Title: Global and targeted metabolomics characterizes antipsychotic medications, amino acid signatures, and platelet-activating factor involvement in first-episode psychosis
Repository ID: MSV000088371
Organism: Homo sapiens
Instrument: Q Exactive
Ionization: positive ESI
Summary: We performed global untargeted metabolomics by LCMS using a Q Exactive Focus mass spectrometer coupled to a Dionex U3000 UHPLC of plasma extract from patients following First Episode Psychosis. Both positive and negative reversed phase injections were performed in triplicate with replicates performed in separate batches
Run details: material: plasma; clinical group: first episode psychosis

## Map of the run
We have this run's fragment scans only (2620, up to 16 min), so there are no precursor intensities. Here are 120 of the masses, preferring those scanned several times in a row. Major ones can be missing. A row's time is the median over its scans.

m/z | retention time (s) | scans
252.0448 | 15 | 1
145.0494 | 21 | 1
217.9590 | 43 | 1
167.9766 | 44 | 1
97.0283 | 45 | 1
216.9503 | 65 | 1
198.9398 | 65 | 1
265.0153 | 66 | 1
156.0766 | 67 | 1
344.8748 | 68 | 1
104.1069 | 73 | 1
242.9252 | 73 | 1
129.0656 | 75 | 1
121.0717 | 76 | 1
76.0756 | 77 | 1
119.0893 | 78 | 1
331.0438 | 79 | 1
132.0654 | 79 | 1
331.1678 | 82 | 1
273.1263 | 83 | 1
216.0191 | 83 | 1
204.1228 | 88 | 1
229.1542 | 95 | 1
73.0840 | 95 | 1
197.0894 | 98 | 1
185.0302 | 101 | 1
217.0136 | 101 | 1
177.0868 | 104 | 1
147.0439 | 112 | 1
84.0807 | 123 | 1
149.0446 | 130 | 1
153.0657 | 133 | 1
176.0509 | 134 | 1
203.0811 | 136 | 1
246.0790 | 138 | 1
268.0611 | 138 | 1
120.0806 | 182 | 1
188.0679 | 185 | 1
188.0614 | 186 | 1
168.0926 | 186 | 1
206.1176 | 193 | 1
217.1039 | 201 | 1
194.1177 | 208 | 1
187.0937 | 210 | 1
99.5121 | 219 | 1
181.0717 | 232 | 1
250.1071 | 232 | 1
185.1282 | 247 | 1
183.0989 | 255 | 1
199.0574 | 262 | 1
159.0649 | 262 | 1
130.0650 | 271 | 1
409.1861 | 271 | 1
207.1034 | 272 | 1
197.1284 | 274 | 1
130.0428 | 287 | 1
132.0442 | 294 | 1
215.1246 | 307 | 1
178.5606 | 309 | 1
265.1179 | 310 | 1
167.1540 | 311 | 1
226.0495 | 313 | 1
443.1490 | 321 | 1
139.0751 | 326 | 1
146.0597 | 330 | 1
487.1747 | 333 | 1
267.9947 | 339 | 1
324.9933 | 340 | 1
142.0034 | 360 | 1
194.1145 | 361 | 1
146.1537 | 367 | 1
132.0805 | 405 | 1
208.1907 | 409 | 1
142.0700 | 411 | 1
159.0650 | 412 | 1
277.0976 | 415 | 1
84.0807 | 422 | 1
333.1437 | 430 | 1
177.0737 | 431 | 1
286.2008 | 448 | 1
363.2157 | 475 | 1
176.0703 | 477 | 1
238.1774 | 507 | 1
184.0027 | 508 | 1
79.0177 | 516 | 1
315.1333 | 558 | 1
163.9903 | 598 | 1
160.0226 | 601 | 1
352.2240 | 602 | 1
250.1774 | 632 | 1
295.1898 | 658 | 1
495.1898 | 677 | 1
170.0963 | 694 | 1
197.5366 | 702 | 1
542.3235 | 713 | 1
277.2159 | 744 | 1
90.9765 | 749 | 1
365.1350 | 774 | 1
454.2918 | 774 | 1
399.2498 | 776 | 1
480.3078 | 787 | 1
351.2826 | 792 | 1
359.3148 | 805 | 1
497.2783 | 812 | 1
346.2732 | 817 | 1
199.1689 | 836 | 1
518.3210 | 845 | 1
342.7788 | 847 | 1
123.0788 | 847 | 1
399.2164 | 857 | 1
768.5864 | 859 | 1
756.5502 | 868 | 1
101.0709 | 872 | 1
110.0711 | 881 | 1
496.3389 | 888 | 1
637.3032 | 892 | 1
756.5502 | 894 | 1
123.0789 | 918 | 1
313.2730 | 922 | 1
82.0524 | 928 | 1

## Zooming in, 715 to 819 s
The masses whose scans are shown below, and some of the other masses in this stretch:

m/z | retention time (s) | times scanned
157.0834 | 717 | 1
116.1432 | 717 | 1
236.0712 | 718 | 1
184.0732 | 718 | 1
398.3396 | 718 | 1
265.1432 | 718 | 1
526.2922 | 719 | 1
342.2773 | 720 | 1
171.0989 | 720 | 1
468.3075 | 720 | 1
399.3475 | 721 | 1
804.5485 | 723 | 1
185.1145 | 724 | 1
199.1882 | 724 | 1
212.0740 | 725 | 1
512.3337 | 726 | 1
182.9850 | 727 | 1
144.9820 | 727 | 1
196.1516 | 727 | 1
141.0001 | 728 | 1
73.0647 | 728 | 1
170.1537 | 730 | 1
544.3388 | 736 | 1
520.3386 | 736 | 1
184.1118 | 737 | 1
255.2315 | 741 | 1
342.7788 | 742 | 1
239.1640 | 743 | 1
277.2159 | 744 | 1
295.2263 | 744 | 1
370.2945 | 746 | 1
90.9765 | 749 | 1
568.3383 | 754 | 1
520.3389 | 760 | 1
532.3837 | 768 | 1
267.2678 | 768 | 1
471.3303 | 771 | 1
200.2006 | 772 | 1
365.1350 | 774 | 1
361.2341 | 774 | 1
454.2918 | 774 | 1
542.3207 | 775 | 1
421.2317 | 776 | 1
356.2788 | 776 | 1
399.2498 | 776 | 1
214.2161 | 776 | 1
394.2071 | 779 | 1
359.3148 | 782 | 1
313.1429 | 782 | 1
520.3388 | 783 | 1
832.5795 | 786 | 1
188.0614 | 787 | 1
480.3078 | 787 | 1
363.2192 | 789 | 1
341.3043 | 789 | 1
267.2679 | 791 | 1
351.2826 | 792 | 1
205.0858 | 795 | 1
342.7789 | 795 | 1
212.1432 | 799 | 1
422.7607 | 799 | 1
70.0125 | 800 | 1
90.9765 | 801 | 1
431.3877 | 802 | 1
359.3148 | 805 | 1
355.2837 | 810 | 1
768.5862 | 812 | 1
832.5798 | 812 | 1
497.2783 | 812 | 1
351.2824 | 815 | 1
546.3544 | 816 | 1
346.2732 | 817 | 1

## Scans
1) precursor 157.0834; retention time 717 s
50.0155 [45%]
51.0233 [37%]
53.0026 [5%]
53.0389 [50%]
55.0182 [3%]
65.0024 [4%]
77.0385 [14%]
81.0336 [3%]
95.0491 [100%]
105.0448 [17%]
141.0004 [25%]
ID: Tentative formulas, best first: C6H14NaO3+, score 0.12.

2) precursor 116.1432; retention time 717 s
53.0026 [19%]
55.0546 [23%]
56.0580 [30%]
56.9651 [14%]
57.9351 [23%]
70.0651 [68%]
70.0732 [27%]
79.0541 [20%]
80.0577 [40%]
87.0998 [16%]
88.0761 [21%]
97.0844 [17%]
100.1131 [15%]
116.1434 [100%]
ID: Unassigned.

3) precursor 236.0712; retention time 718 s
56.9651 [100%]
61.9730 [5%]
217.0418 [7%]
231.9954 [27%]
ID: Best ion formula, uncertain: C15H10NO2+. Possibly formed in the source. Some main peaks are unassigned, so the spectrum may be mixed.

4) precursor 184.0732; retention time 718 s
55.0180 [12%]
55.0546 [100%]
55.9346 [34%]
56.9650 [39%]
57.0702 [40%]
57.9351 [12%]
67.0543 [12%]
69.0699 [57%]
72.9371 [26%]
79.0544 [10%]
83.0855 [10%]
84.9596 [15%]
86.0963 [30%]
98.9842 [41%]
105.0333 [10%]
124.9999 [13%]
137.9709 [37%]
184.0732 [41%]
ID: Best ion formula, uncertain: C5H15NO4P+. Possibly formed in the source. Confidence 0.79.
Peaks: 55.0180: C3H3O+; 55.0546: C4H7+; 57.0702: C4H9+ (loss of CH6NO4P); 67.0543: C5H7+; 69.0699: C5H9+; 86.0963: C5H12N+ (loss of H3PO4); 98.9842: H4O4P+ (loss of C5H11N); 124.9999: C2H6O4P+ (loss of C3H9N); 184.0732: precursor

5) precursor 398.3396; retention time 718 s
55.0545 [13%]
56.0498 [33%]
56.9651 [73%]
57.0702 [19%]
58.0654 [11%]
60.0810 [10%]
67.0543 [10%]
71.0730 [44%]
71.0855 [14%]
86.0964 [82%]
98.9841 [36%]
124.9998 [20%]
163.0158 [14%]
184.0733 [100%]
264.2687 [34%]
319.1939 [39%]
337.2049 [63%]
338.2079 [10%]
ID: By mass alone: 86.0964 C5H12N+, 71.0855 C5H11+, 67.0543 C5H7+, 60.0810 C3H10N+, 58.0654 C3H8N+, 57.0702 C4H9+, 56.0498 C3H6N+, 55.0545 C4H7+.

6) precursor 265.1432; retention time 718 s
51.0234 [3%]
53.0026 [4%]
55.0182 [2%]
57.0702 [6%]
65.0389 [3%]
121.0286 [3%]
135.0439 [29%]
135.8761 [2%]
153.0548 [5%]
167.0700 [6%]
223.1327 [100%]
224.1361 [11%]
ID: C15H21O4+; most likely C15H20O4 as [M+H]+. No structure assigned. Confidence 0.71.
Peaks: 53.0026: C3HO+; 57.0702: C4H9+; 135.0439: C8H7O2+ (loss of C7H14O2); 153.0548: C8H9O3+ (loss of C7H12O); 167.0700: C9H11O3+ (loss of C6H10O); 223.1327: C13H19O3+ (loss of C2H2O)

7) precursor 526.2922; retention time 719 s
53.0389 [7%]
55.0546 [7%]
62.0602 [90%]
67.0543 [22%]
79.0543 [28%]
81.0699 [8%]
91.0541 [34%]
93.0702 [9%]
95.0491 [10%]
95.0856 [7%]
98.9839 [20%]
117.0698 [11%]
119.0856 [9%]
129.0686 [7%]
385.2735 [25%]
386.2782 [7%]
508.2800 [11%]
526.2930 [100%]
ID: Tentatively the lipid LPE 22:6 (C27H44NO7P, [M+H]+). Confidence 0.61.
Peaks: 53.0389: C4H5+; 55.0546: C4H7+; 62.0602: C2H8NO+; 67.0543: C5H7+; 79.0543: C6H7+; 81.0699: C6H9+; 91.0541: C7H7+; 93.0702: C7H9+; 95.0491: C6H7O+; 95.0856: C7H11+; 98.9839: H4O4P+; 117.0698: C9H9+; 119.0856: C9H11+; 385.2735: C25H37O3+ (loss of C2H8NO4P); 508.2800: C27H43NO6P+ (loss of H2O); 526.2930: precursor

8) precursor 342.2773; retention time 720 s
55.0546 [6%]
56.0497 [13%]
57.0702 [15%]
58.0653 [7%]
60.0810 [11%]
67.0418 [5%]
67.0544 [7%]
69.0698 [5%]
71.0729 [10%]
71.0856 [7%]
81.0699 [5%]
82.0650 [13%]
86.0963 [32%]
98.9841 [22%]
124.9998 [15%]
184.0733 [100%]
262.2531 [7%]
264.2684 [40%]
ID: By mass alone: 86.0963 C5H12N+, 82.0650 C5H8N+, 71.0856 C5H11+, 67.0544 C5H7+, 60.0810 C3H10N+, 58.0653 C3H8N+, 57.0702 C4H9+, 56.0497 C3H6N+, 55.0546 C4H7+.

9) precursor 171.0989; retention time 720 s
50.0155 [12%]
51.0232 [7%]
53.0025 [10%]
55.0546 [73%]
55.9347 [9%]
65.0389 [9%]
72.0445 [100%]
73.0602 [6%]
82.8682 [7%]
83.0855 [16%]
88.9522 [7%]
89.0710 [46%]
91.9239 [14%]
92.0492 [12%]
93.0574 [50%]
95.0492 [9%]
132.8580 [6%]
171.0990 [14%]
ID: Best ion formula, uncertain: C12H12N+. What was isolated is the M+1 isotope of that ion.

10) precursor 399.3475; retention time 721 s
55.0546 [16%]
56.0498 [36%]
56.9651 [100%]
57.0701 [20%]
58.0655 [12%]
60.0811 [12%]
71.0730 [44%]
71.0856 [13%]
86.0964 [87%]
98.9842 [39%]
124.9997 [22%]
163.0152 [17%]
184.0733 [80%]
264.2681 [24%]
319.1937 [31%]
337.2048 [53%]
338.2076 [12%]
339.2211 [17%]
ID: By mass alone: 86.0964 C5H12N+, 71.0856 C5H11+, 60.0811 C3H10N+, 58.0655 C3H8N+, 57.0701 C4H9+, 56.0498 C3H6N+, 55.0546 C4H7+.

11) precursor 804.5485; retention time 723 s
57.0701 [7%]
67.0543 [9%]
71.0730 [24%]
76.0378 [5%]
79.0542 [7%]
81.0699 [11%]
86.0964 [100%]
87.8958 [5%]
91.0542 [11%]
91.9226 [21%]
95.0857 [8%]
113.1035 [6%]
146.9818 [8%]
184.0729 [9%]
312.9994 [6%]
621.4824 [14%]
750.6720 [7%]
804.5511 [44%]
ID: By mass alone: 95.0857 C7H11+, 91.0542 C7H7+, 86.0964 C5H12N+, 81.0699 C6H9+, 79.0542 C6H7+, 67.0543 C5H7+, 57.0701 C4H9+.

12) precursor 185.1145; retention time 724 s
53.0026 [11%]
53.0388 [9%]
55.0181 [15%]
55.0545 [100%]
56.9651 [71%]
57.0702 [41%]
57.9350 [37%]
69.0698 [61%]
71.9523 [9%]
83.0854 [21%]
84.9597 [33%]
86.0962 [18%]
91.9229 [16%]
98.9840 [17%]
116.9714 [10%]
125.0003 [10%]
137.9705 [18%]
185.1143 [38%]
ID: Best ion formula, uncertain: C13H14N+. What was isolated is the M+1 isotope of that ion.

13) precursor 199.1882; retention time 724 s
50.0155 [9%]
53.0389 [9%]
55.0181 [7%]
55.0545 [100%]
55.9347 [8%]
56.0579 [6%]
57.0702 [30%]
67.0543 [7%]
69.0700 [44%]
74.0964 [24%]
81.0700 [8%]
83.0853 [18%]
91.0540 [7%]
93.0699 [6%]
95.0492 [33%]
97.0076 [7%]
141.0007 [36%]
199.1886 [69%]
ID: C12H24NO+; most likely C12H23NO as [M+H]+. No structure assigned. What was isolated is the M+1 isotope of that ion. Confidence 0.92.

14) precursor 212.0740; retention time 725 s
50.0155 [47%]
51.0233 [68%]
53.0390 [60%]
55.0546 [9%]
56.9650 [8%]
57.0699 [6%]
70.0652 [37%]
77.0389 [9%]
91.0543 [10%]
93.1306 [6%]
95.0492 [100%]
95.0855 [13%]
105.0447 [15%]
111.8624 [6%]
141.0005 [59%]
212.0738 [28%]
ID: Best ion formula, uncertain: C10H14NO2S+. Confidence 0.54.
Chance of each structure for C10H13NO2S [M+H]+: 1-(benzenesulfonyl)pyrrolidine, O=S(=O)(c1ccccc1)N1CCCC1 0.44; not listed 0.56
Peaks: 50.0155: C4H2+•; 51.0233: C4H3+ (loss of C6H11NO2S); 53.0390: C4H5+ (loss of C6H9NO2S); 55.0546: C4H7+ (loss of C6H7NO2S); 57.0699: C4H9+ (loss of C6H5NO2S); 70.0652: C4H8N+ (loss of C6H6O2S); 77.0389: C6H5+ (loss of C4H9NO2S); 91.0543: C7H7+ (loss of C3H7NO2S); 95.0492: C6H7O+ (loss of C4H7NOS); 95.0855: C7H11+ (loss of C3H3NO2S); 141.0005: C6H5O2S+ (loss of C4H9N); 212.0738: precursor

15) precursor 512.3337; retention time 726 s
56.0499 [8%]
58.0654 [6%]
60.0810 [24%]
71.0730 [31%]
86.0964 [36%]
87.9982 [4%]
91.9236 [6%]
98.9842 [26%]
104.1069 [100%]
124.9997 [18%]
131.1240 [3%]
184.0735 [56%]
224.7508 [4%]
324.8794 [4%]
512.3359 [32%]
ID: Tentatively the lipid LPC 16:0;O (C24H50NO8P, [M+H]+). Confidence 0.81.
Peaks: 56.0499: C3H6N+; 58.0654: C3H8N+; 60.0810: C3H10N+; 86.0964: C5H12N+; 98.9842: H4O4P+; 104.1069: C5H14NO+; 124.9997: C2H6O4P+; 184.0735: C5H15NO4P+; 512.3359: precursor

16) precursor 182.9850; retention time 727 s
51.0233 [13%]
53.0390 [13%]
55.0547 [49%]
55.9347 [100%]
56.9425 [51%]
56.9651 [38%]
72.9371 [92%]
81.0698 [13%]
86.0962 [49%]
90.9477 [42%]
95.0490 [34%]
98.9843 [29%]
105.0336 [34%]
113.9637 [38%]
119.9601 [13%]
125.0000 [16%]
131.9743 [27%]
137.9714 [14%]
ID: Reads as inorganic or metal-containing ion. Confidence 0.80.

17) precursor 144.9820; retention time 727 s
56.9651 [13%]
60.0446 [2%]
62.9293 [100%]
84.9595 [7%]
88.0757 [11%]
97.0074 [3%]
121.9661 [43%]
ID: Reads as inorganic or metal-containing ion. Confidence 0.80.

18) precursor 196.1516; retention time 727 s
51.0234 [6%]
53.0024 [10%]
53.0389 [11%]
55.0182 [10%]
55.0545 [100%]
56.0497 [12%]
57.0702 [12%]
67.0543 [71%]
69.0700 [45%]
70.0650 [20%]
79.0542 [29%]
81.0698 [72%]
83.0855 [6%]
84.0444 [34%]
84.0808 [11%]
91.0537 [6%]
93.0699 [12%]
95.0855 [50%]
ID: No annotation.

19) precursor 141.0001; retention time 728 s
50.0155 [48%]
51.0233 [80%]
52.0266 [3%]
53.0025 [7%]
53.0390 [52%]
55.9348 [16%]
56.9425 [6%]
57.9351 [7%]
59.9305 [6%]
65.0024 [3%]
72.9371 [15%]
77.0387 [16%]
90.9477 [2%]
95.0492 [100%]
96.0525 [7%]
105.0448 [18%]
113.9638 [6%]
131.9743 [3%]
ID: The ion is C6H5O2S+. Possibly formed in the source. Confidence 1.00.
Peaks: 50.0155: C4H2+•; 51.0233: C4H3+ (loss of C2H2O2S); 53.0025: C3HO+ (loss of C3H4OS); 53.0390: C4H5+ (loss of C2O2S); 77.0387: C6H5+ (loss of O2S)

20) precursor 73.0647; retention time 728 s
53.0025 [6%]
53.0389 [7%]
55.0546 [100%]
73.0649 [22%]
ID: C4H9O+; most likely C4H8O as [M+H]+. No structure assigned. Confidence 0.95.
Chance of each structure for C4H8O [M+H]+: Butanone, CCC(C)=O 0.29; 2-methylpropanal, CC(C)C=O 0.11; not listed 0.60
Peaks: 55.0546: C4H7+ (loss of H2O); 73.0649: precursor

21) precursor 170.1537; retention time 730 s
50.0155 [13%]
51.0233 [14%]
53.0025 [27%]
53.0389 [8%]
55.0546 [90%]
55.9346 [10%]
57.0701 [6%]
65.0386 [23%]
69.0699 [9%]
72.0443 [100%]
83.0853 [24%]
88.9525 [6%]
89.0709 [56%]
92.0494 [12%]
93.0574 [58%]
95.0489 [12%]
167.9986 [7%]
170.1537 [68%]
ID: The ion is C10H20NO+. Confidence 1.00.
Peaks: 50.0155: C4H2+•; 51.0233: C4H3+; 53.0025: C3HO+; 53.0389: C4H5+ (loss of C6H15NO); 55.0546: C4H7+ (loss of C6H13NO); 57.0701: C4H9+ (loss of C6H11NO); 65.0386: C5H5+; 69.0699: C5H9+ (loss of C5H11NO); 72.0443: C3H6NO+ (loss of C7H14); 83.0853: C6H11+ (loss of C4H9NO); 170.1537: precursor

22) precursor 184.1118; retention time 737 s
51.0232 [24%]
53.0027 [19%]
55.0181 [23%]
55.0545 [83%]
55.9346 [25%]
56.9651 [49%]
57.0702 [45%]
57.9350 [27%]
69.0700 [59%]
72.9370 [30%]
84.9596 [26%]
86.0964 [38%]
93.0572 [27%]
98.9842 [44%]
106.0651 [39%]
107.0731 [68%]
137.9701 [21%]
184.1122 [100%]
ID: C13H14N+; most likely C13H13N as [M+H]+. No structure assigned. Confidence 0.99.
Chance of each structure for C13H13N [M+H]+: 4-methyl-N-phenylaniline, Cc1ccc(Nc2ccccc2)cc1 0.09; 2-methyl-N-phenylaniline, Cc1ccccc1Nc1ccccc1 0.03; 3-Methyl-N-phenylaniline, Cc1cccc(Nc2ccccc2)c1 0.03; not listed 0.85
Peaks: 51.0232: C4H3+ (loss of C9H11N); 55.0545: C4H7+ (loss of C9H7N); 57.0702: C4H9+ (loss of C9H5N); 69.0700: C5H9+ (loss of C8H5N); 93.0572: C6H7N+•; 106.0651: C7H8N+ (loss of C6H6); 107.0731: C7H9N+•; 184.1122: precursor

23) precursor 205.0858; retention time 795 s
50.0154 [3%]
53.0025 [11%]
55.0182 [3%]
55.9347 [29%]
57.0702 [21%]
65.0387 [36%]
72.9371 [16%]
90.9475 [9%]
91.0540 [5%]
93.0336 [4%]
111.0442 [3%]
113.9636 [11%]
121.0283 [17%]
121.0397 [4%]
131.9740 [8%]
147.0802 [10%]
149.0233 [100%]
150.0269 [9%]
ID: The ion is C12H13O3+. Confidence 1.00.
Peaks: 53.0025: C3HO+ (loss of C9H12O2); 57.0702: C4H9+ (loss of C8H4O3); 65.0387: C5H5+ (loss of C7H8O3); 91.0540: C7H7+ (loss of C5H6O3); 93.0336: C6H5O+ (loss of C6H8O2); 121.0283: C7H5O2+ (loss of C5H8O); 147.0802: C10H11O+ (loss of C2H2O2); 149.0233: C8H5O3+ (loss of C4H8)

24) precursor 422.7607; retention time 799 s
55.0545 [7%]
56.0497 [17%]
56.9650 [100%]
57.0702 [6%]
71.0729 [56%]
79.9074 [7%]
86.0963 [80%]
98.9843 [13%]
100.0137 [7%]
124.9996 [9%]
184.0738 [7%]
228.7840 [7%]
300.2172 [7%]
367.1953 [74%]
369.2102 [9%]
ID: By mass alone: 86.0963 C5H12N+, 57.0702 C4H9+, 56.0497 C3H6N+, 55.0545 C4H7+.

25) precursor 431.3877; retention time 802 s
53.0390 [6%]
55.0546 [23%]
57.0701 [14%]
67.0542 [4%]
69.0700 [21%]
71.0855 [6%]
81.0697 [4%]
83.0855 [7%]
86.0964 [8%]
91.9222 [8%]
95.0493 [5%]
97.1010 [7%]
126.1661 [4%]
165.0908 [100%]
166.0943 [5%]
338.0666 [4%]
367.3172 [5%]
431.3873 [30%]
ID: Tentatively alpha-Tocopherol, Cc1c(C)c2c(c(C)c1O)CCC(C)(CCCC(C)CCCC(C)CCCC(C)C)O2 or a related isomer (C29H50O2, [M+H]+). Confidence 0.61.
Peaks: 53.0390: C4H5+; 55.0546: C4H7+; 57.0701: C4H9+; 69.0700: C5H9+; 71.0855: C5H11+; 83.0855: C6H11+; 95.0493: C6H7O+; 97.1010: C7H13+; 165.0908: C10H13O2+; 431.3873: precursor

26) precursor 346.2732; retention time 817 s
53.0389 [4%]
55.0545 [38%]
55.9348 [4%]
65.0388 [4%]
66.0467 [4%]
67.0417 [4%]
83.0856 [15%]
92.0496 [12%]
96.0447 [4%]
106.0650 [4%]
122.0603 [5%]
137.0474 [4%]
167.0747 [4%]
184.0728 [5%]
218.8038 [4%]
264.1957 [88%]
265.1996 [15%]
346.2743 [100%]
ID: The ion is C22H36NO2+. Confidence 0.98.
Peaks: 53.0389: C4H5+; 55.0545: C4H7+; 65.0388: C5H5+; 83.0856: C6H11+; 92.0496: C6H6N+; 96.0447: C5H6NO+; 106.0650: C7H8N+; 122.0603: C7H8NO+; 264.1957: C16H26NO2+ (loss of C6H10); 346.2743: precursor

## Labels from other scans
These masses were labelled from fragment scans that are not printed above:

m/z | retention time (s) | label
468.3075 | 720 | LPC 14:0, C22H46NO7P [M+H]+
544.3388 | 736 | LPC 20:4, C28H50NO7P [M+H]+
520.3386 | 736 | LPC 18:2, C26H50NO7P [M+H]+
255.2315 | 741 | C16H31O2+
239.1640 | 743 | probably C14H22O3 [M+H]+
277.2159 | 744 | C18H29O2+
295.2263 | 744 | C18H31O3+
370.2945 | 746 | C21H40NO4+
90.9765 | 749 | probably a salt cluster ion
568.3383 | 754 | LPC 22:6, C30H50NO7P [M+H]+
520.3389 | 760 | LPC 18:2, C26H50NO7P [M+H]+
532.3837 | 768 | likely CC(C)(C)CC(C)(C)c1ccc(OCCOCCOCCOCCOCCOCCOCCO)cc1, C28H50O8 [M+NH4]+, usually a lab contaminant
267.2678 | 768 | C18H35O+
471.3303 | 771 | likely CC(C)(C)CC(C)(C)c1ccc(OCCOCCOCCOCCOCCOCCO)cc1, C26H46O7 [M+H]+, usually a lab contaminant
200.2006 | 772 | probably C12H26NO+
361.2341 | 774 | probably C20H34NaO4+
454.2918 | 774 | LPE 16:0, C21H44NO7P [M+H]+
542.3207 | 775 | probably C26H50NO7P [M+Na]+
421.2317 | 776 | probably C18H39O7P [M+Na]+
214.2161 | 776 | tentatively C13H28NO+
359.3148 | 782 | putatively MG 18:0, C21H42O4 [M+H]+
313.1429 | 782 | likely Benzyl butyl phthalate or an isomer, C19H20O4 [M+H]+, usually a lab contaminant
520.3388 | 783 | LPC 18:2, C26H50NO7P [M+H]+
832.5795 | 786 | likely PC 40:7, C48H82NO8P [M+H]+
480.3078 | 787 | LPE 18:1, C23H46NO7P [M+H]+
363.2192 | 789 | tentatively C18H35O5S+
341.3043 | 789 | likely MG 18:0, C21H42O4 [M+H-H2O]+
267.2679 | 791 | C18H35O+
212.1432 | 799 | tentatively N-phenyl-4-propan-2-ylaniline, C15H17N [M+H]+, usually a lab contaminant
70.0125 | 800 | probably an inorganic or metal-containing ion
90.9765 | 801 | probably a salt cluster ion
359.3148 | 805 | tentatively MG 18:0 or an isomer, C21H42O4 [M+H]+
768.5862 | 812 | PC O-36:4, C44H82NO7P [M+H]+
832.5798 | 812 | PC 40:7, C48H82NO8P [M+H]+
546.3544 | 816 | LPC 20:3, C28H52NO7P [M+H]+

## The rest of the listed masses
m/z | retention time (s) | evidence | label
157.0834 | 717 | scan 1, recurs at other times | unknown (perhaps background, or a peak's tail)
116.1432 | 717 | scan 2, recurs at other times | unknown (perhaps background, or a peak's tail)
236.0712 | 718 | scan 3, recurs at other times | tentatively C15H10NO2+ (the spectrum may be mixed) (perhaps background, or a peak's tail)
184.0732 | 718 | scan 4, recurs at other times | tentatively C5H15NO4P+ (perhaps background, or a peak's tail)
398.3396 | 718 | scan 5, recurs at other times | unknown (perhaps background, or a peak's tail)
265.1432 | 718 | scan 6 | probably C15H20O4 [M+H]+
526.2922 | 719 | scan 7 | tentatively LPE 22:6, C27H44NO7P [M+H]+
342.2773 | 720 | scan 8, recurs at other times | unknown (perhaps background, or a peak's tail)
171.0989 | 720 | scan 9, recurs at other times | perhaps an isotope peak of C12H12N+ (perhaps background, or a peak's tail)
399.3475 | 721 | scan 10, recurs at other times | unknown (perhaps background, or a peak's tail)
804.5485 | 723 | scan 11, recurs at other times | unknown (perhaps background, or a peak's tail)
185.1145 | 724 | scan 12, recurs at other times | perhaps an isotope peak of C13H14N+ (perhaps background, or a peak's tail)
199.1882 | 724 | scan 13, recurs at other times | perhaps an isotope peak of C12H24NO+ (perhaps background, or a peak's tail)
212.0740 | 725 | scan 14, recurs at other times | tentatively C10H14NO2S+ (perhaps background, or a peak's tail)
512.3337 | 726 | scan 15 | tentatively LPC 16:0;O, C24H50NO8P [M+H]+
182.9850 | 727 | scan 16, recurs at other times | probably an inorganic or metal-containing ion (perhaps background, or a peak's tail)
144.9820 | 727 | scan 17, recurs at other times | probably an inorganic or metal-containing ion (perhaps background, or a peak's tail)
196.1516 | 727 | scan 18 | unknown
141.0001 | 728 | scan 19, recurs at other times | C6H5O2S+ (perhaps background, or a peak's tail)
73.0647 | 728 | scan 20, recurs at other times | probably C4H8O [M+H]+ (perhaps background, or a peak's tail)
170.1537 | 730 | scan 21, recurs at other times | C10H20NO+ (perhaps background, or a peak's tail)
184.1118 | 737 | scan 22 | probably C13H13N [M+H]+
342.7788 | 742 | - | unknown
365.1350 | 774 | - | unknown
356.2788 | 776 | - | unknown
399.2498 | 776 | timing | probably [M+H]+ of the molecule that gives 421.2317 (C18H39O7P)
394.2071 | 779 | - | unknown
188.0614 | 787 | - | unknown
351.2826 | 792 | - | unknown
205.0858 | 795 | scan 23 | C12H13O3+
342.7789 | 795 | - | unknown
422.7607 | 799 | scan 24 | unknown
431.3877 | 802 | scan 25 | tentatively alpha-Tocopherol or an isomer, C29H50O2 [M+H]+
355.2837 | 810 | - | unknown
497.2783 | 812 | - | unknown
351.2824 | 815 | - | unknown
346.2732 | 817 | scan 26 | C22H36NO2+

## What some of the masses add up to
- At 776 s, 2 masses probably come from one molecule, C18H39O7P: 421.2317 [M+Na]+ and 399.2498 [M+H]+.